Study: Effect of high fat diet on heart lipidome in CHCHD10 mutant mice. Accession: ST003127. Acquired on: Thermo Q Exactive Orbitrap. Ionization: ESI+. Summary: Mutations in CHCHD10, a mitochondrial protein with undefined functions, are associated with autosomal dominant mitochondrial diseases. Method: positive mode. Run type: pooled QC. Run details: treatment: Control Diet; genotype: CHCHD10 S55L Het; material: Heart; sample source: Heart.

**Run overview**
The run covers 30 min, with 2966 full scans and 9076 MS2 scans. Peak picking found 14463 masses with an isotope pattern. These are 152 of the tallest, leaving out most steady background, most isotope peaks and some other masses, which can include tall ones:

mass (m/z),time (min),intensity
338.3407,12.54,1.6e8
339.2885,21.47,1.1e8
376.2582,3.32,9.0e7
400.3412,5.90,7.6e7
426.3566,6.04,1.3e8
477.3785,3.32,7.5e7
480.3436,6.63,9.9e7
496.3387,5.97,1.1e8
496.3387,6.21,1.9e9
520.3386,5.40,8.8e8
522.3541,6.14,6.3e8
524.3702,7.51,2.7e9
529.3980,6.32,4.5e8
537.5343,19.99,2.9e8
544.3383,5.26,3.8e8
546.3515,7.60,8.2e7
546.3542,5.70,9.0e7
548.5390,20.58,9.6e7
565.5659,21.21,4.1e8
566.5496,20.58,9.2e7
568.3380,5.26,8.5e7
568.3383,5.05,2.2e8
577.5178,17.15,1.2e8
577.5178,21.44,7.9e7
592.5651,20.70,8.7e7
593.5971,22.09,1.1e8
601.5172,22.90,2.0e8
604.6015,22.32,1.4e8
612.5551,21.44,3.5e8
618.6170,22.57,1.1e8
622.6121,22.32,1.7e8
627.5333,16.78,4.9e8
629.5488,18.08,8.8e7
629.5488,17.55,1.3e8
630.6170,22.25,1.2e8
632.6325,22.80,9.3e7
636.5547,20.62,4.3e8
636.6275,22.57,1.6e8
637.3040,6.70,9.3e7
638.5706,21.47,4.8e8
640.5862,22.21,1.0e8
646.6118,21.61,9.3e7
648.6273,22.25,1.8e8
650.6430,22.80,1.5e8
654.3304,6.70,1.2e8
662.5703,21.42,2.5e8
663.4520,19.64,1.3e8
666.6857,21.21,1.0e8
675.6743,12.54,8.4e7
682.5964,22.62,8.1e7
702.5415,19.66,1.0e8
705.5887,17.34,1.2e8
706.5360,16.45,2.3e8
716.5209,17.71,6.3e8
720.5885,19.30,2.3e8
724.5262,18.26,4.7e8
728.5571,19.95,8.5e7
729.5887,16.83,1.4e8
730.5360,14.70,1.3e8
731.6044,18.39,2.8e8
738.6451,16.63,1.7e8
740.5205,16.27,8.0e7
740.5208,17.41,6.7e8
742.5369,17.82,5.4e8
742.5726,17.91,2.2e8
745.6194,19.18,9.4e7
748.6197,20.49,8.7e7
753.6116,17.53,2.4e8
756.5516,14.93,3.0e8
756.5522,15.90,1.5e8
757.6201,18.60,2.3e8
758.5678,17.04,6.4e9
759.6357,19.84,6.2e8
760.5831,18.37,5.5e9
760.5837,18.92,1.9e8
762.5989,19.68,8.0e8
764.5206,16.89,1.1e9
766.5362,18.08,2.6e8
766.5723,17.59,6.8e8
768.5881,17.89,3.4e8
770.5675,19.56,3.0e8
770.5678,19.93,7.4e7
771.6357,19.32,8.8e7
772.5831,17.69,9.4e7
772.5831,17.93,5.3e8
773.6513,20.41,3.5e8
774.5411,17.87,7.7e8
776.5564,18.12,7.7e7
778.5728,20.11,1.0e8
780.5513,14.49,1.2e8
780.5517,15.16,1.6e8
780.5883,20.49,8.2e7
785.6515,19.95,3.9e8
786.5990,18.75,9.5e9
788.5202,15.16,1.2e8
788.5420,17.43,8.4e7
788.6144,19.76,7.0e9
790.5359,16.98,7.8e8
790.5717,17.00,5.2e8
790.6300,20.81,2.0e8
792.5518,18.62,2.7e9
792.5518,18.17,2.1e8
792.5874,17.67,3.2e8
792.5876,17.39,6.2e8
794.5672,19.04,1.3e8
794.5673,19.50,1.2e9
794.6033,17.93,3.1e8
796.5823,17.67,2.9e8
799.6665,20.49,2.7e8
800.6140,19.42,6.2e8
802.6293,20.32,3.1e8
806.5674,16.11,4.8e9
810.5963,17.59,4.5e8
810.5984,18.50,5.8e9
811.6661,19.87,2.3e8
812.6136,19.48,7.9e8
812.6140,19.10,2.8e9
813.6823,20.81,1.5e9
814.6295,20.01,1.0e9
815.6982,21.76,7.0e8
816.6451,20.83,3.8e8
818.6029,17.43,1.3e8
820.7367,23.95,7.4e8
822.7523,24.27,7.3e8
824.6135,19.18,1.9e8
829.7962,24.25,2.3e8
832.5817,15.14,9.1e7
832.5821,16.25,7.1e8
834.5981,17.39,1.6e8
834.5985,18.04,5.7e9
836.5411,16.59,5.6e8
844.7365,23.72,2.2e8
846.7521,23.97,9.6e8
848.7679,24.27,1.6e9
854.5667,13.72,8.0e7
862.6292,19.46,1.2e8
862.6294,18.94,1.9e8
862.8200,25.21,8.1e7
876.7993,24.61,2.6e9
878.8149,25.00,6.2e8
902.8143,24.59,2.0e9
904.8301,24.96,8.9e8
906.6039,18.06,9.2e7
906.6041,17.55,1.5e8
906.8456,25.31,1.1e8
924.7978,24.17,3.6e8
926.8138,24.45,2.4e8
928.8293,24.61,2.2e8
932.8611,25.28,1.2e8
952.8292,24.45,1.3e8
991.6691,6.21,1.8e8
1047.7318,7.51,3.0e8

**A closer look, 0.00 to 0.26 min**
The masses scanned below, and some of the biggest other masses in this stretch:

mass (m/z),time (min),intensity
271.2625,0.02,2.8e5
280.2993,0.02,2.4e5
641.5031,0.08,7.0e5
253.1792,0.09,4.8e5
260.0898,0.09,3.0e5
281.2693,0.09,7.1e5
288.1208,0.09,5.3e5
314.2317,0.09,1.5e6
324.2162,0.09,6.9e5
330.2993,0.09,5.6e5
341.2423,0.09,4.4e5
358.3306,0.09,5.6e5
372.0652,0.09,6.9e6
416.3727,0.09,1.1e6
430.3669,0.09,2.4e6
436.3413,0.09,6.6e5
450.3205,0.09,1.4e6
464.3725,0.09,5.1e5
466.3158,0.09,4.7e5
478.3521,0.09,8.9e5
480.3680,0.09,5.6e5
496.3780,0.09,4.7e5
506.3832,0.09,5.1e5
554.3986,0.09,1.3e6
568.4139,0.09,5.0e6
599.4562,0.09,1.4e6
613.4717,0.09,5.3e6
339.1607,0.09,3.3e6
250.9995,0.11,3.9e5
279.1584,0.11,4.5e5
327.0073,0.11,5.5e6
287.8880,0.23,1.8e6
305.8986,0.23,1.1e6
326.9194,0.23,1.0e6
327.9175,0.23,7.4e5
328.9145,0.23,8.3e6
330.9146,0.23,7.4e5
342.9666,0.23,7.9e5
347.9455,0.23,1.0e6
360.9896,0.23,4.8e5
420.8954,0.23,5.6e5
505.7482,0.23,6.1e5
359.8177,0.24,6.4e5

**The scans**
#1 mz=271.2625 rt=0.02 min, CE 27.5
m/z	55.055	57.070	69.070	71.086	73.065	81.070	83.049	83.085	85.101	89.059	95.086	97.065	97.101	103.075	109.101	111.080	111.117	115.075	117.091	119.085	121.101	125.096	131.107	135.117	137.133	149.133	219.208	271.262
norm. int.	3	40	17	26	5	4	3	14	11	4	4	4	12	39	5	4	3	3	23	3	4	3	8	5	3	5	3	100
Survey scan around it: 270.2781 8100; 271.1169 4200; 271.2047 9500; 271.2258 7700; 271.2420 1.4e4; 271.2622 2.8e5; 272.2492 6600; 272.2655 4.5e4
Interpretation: Likely formula C17H34O2 ([M+H]+, ion C17H35O2+). Class: Fatty Acyls.
Peaks: m/z 55.055 C4H7+ | m/z 57.070 C4H9+ | m/z 69.070 C5H9+ | m/z 71.086 C5H11+ | m/z 73.065 C4H9O+ | m/z 81.070 C6H9+ | m/z 83.049 C5H7O+ | m/z 83.085 C6H11+ | m/z 85.101 C6H13+ | m/z 95.086 C7H11+ | m/z 97.065 C6H9O+ | m/z 97.101 C7H13+ | m/z 103.075 C5H11O2+ | m/z 109.101 C8H13+ | m/z 111.080 C7H11O+ | m/z 111.117 C8H15+ | m/z 115.075 C6H11O2+ | m/z 117.091 C6H13O2+ | m/z 121.101 C9H13+ | m/z 125.096 C8H13O+ | m/z 131.107 C7H15O2+ | m/z 135.117 C10H15+ | m/z 137.133 C10H17+ | m/z 149.133 C11H17+ | m/z 271.262 C17H35O2+ precursor
Chance of each structure for C17H34O2 [M+H]+: Methyl hexadecanoate, CCCCCCCCCCCCCCCC(=O)OC 0.38 | none of these 0.62

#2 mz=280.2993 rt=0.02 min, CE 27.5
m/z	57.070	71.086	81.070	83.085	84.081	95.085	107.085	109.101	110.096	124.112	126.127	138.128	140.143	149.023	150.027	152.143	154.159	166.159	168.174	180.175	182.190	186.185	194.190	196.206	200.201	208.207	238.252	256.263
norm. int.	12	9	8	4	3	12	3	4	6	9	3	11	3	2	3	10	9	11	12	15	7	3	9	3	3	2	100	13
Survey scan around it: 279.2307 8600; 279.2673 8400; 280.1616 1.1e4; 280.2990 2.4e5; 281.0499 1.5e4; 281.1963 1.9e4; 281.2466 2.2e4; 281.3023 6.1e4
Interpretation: The ion is C19H38N+.
Peaks: m/z 57.070 C4H9+ | m/z 71.086 C5H11+ | m/z 81.070 C6H9+ | m/z 95.085 C7H11+ | m/z 110.096 C7H12N+ | m/z 124.112 C8H14N+ | m/z 138.128 C9H16N+ | m/z 152.143 C10H18N+ | m/z 154.159 C10H20N+ | m/z 166.159 C11H20N+ | m/z 168.174 C11H22N+ | m/z 180.175 C12H22N+ | m/z 182.190 C12H24N+ (loss of C7H14) | m/z 194.190 C13H24N+ (loss of C6H14) | m/z 238.252 C16H32N+ (loss of C3H6)

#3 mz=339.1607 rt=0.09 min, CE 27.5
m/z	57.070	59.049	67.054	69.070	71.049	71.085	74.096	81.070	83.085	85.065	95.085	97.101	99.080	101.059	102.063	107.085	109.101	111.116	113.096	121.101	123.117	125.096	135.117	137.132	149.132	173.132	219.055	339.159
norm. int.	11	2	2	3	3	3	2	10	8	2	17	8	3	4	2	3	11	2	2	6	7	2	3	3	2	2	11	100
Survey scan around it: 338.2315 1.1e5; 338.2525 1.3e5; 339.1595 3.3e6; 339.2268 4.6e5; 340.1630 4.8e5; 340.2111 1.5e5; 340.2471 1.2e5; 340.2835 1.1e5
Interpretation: Fragments with one fitting formula: 173.132 C13H17+, 149.132 C11H17+, 137.132 C10H17+, 135.117 C10H15+, 125.096 C8H13O+, 123.117 C9H15+, 121.101 C9H13+, 113.096 C7H13O+, 111.116 C8H15+, 109.101 C8H13+, 107.085 C8H11+, 101.059 C5H9O2+, 99.080 C6H11O+, 97.101 C7H13+, 95.085 C7H11+, 85.065 C5H9O+, 83.085 C6H11+, 81.070 C6H9+, 74.096 C4H12N+, 71.085 C5H11+, 71.049 C4H7O+, 69.070 C5H9+, 67.054 C5H7+, 59.049 C3H7O+, 57.070 C4H9+.

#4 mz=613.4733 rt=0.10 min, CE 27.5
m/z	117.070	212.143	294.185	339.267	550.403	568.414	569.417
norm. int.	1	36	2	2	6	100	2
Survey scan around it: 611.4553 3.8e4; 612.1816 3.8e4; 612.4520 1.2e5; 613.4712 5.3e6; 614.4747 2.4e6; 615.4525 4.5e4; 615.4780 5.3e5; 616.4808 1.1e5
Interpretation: Formula candidates: C41H61N2O2+ 0.12.

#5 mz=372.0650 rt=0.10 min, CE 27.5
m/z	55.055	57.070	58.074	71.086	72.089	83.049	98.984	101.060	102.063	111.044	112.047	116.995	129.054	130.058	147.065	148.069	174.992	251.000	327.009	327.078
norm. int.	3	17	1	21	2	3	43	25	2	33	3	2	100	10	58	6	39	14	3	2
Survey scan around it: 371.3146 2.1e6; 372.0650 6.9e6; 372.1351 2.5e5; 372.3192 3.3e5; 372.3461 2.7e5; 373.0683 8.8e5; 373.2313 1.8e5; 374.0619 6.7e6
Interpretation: Fragments with one fitting formula: 147.065 C6H11O4+, 129.054 C6H9O3+, 111.044 C6H7O2+, 101.060 C5H9O2+, 71.086 C5H11+, 57.070 C4H9+.

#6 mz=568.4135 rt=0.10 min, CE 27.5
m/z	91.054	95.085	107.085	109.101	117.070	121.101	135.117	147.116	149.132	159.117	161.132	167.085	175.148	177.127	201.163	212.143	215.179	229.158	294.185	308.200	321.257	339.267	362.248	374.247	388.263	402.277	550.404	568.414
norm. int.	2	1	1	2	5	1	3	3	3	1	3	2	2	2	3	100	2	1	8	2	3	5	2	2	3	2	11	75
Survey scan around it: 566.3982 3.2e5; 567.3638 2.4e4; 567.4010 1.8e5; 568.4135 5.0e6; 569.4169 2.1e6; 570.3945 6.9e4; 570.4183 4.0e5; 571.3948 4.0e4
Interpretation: Ion formula probably C39H54NO2+. Class: Steroids and steroid derivatives.
Peaks: m/z 117.070 C9H9+ | m/z 212.143 C15H18N+ | m/z 294.185 C20H24NO+ | m/z 339.267 C24H35O+ | m/z 550.404 C39H52NO+ (loss of H2O) | m/z 568.414 C39H54NO2+ precursor

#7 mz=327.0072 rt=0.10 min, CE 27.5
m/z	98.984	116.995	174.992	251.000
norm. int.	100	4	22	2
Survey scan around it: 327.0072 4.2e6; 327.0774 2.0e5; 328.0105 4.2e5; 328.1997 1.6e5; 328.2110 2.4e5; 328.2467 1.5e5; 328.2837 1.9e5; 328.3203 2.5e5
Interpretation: Ion formula probably C9H19Cl3O4P+.
Chance of each structure for C9H18Cl3O4P [M+H]+: Tris(2-chloropropyl) phosphate, CC(Cl)COP(=O)(OCC(C)Cl)OCC(C)Cl 0.19 | Tris(1-chloro-2-propyl)phosphate, CC(CCl)OP(=O)(OC(C)CCl)OC(C)CCl 0.17 | bis(1-chloropropan-2-yl) 2-chloropropyl phosphate, CC(Cl)COP(=O)(OC(C)CCl)OC(C)CCl 0.06 | 1-chloropropan-2-yl bis(2-chloropropyl) phosphate, CC(Cl)COP(=O)(OCC(C)Cl)OC(C)CCl 0.04 | Tris(3-chloropropyl) phosphate, O=P(OCCCCl)(OCCCCl)OCCCCl 0.04 | none of these 0.50

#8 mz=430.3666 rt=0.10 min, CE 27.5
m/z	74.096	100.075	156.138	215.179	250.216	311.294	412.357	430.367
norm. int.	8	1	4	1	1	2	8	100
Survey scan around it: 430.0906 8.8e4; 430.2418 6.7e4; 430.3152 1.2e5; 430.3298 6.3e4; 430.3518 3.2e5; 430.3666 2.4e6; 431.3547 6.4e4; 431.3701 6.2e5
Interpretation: The ion is C28H48NO2+.
Peaks: m/z 74.096 C4H12N+ | m/z 100.075 C5H10NO+ | m/z 156.138 C9H18NO+ | m/z 215.179 C16H23+ | m/z 250.216 C16H28NO+ | m/z 311.294 C20H39O2+ | m/z 412.357 C28H46NO+ (loss of H2O) | m/z 430.367 C28H48NO2+ precursor

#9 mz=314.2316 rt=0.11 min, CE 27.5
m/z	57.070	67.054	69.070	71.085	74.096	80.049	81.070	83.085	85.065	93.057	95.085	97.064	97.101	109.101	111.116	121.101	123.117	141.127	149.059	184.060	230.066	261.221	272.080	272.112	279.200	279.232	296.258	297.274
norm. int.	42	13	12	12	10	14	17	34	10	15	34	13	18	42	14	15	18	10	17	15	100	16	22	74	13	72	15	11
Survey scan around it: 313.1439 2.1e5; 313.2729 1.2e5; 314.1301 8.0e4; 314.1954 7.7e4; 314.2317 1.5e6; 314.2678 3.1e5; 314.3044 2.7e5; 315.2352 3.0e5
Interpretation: Ion formula probably C17H32NO4+. The call may need more than this one scan.
Peaks: m/z 57.070 C4H9+ | m/z 67.054 C5H7+ | m/z 69.070 C5H9+ | m/z 71.085 C5H11+ | m/z 81.070 C6H9+ | m/z 83.085 C6H11+ | m/z 85.065 C5H9O+ | m/z 95.085 C7H11+ | m/z 97.064 C6H9O+ | m/z 97.101 C7H13+ | m/z 109.101 C8H13+ | m/z 111.116 C8H15+ | m/z 121.101 C9H13+ | m/z 123.117 C9H15+ | m/z 141.127 C9H17O+ | m/z 149.059 C9H9O2+

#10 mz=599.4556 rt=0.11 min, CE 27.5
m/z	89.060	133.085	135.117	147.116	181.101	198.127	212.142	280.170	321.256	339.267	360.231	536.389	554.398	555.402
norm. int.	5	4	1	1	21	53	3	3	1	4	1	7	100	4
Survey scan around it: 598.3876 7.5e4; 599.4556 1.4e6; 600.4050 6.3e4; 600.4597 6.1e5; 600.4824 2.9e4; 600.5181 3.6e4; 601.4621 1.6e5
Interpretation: Ion formula probably C40H59N2O2+.
Peaks: m/z 181.101 C14H13+ | m/z 198.127 C14H16N+ | m/z 536.389 C38H50NO+ | m/z 554.398 C38H52NO2+ (loss of C2H7N)

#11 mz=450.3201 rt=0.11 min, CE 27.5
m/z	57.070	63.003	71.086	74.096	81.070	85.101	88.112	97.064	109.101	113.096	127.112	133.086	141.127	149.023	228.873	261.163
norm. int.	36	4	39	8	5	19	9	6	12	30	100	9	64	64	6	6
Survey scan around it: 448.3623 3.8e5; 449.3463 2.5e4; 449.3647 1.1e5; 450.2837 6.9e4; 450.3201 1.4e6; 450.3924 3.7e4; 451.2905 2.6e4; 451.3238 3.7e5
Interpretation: The ion is C26H44NO5+.
Peaks: m/z 57.070 C4H9+ | m/z 71.086 C5H11+ | m/z 81.070 C6H9+ | m/z 85.101 C6H13+ | m/z 97.064 C6H9O+ | m/z 109.101 C8H13+ | m/z 113.096 C7H13O+ | m/z 127.112 C8H15O+ | m/z 141.127 C9H17O+ | m/z 149.023 C8H5O3+

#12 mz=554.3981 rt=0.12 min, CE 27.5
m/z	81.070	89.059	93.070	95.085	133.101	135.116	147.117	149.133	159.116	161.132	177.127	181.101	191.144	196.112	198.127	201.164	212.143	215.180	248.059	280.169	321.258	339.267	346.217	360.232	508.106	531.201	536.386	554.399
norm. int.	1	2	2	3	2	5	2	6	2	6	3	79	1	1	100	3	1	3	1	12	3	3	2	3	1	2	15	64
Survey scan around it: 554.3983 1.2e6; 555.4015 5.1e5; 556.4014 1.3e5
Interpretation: Elutes with scan 10, whose fragments include this mass, so it may be a piece formed before the scan. Without that clue: The ion is best explained as C38H52NO2+.
Peaks: m/z 135.116 C10H15+ | m/z 149.133 C11H17+ | m/z 161.132 C12H17+ | m/z 181.101 C14H13+ | m/z 198.127 C14H16N+ | m/z 280.169 C19H22NO+ | m/z 536.386 C38H50NO+ (loss of H2O) | m/z 554.399 C38H52NO2+ precursor

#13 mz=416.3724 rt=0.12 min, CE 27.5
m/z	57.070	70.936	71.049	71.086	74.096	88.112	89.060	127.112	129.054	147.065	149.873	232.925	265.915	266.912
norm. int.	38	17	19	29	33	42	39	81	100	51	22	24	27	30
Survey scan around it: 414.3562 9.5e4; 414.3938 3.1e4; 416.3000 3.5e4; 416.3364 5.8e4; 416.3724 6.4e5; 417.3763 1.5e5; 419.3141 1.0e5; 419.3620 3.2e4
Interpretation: Ion formula probably C24H50NO4+.
Peaks: m/z 57.070 C4H9+ | m/z 71.049 C4H7O+ | m/z 71.086 C5H11+ | m/z 127.112 C8H15O+ | m/z 129.054 C6H9O3+ | m/z 147.065 C6H11O4+

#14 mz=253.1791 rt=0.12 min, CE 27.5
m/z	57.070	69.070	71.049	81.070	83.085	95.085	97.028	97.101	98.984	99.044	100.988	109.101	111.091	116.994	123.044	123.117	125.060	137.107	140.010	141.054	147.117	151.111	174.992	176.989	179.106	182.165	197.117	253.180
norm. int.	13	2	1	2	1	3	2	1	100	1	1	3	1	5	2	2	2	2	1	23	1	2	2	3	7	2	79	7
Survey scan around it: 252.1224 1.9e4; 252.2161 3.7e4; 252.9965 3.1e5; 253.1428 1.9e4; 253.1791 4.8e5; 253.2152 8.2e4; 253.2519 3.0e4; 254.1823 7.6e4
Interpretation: Likely formula C15H24O3 ([M+H]+, ion C15H25O3+).
Peaks: m/z 57.070 C4H9+ | m/z 141.054 C7H9O3+ | m/z 179.106 C11H15O2+ (loss of C4H10O) | m/z 197.117 C11H17O3+ (loss of C4H8) | m/z 253.180 C15H25O3+ precursor

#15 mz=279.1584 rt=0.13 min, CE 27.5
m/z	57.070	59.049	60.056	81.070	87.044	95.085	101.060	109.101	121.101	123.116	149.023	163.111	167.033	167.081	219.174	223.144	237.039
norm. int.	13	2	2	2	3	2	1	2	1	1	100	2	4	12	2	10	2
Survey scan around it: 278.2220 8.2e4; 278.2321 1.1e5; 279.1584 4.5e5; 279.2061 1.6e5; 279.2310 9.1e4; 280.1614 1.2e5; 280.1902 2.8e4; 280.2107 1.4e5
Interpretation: [M+H]+ of C16H22O4; a weak lead is Diisobutyl phthalate, CC(C)COC(=O)c1ccccc1C(=O)OCC(C)C or something close to it. Class: Benzene and substituted derivatives.
Peaks: m/z 57.070 C4H9+ | m/z 149.023 C8H5O3+ | m/z 167.033 C8H7O4+

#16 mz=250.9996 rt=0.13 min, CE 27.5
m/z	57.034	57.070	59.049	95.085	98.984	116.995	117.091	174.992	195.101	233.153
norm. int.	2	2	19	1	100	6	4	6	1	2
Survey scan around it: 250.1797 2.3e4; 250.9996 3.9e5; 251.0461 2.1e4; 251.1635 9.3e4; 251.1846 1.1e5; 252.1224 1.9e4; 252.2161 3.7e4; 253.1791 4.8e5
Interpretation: Likely formula C6H13Cl2O4P ([M+H]+, ion C6H14Cl2O4P+). Class: Organic phosphoric acids and derivatives.
Peaks: m/z 59.049 C3H7O+
Chance of each structure for C6H13Cl2O4P [M+H]+: Bis-(1-chloro-2-propyl) phosphate, CC(CCl)OP(=O)(O)OC(C)CCl 0.51 | none of these 0.49

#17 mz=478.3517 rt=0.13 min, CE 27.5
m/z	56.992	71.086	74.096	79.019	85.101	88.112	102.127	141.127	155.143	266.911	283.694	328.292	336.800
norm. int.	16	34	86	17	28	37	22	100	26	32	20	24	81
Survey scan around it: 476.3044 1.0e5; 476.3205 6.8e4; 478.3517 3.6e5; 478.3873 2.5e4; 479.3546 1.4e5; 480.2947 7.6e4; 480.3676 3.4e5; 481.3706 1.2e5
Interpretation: Fragments with one fitting formula: 155.143 C10H19O+, 141.127 C9H17O+, 102.127 C6H16N+, 88.112 C5H14N+, 85.101 C6H13+, 74.096 C4H12N+, 71.086 C5H11+.

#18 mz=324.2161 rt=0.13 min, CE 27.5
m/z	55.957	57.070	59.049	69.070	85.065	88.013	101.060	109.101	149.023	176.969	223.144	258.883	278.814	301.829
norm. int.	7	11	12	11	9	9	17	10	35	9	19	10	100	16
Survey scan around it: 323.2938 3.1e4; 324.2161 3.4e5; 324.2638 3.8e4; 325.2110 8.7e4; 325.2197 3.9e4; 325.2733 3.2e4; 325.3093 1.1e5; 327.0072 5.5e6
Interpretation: Ion formula probably C18H30NO4+. The call may need more than this one scan. Some main peaks are unassigned, so the spectrum may be mixed.

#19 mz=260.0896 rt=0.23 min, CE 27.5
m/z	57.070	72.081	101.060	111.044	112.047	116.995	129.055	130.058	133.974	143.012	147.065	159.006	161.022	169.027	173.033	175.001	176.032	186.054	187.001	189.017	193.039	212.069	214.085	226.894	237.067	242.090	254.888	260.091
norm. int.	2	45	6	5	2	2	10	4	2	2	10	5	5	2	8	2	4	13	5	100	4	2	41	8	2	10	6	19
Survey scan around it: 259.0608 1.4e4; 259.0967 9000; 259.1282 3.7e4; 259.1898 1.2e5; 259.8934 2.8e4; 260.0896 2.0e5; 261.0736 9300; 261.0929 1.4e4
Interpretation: Losses from the precursor: CH2O2 to 214.085. Fragments with one fitting formula: 129.055 C6H9O3+, 111.044 C6H7O2+, 101.060 C5H9O2+, 72.081 C4H10N+. Formula candidates: C8H23NO2PS2+ 0.09.

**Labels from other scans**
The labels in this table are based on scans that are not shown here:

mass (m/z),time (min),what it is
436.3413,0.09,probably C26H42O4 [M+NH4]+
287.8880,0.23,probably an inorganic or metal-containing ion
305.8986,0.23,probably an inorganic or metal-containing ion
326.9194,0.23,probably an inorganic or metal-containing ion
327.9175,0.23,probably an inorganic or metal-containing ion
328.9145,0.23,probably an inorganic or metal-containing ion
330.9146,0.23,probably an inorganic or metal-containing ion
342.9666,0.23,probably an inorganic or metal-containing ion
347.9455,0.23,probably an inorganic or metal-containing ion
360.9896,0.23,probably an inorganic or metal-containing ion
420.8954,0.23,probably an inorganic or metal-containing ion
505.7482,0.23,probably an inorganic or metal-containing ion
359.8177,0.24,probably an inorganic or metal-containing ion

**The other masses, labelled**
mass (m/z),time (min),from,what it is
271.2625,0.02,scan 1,probably C17H34O2 [M+H]+
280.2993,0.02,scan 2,C19H38N+
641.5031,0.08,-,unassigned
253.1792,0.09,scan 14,probably C15H24O3 [M+H]+
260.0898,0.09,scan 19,unassigned
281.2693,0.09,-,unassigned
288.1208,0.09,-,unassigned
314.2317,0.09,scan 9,tentatively C17H32NO4+
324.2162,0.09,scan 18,tentatively C18H30NO4+ (the spectrum may be mixed)
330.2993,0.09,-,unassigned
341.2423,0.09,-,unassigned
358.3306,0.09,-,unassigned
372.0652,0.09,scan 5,unassigned
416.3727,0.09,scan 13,tentatively C24H50NO4+
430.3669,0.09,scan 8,C28H48NO2+
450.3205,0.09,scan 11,C26H44NO5+
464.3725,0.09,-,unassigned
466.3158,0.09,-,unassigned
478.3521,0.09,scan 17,unassigned
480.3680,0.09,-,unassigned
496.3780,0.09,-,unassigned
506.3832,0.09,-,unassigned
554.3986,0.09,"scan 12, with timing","C38H52NO2+, probably an in-source fragment of the molecule that gives 599.4562 (tentatively C40H59N2O2+)"
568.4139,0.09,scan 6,tentatively C39H54NO2+
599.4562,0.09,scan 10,tentatively C40H59N2O2+
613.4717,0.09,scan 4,unassigned
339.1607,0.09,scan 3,unassigned
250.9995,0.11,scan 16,probably C6H13Cl2O4P [M+H]+
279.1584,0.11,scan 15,"tentatively Diisobutyl phthalate or an isomer, C16H22O4 [M+H]+, usually a lab contaminant"
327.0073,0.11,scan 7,tentatively C9H19Cl3O4P+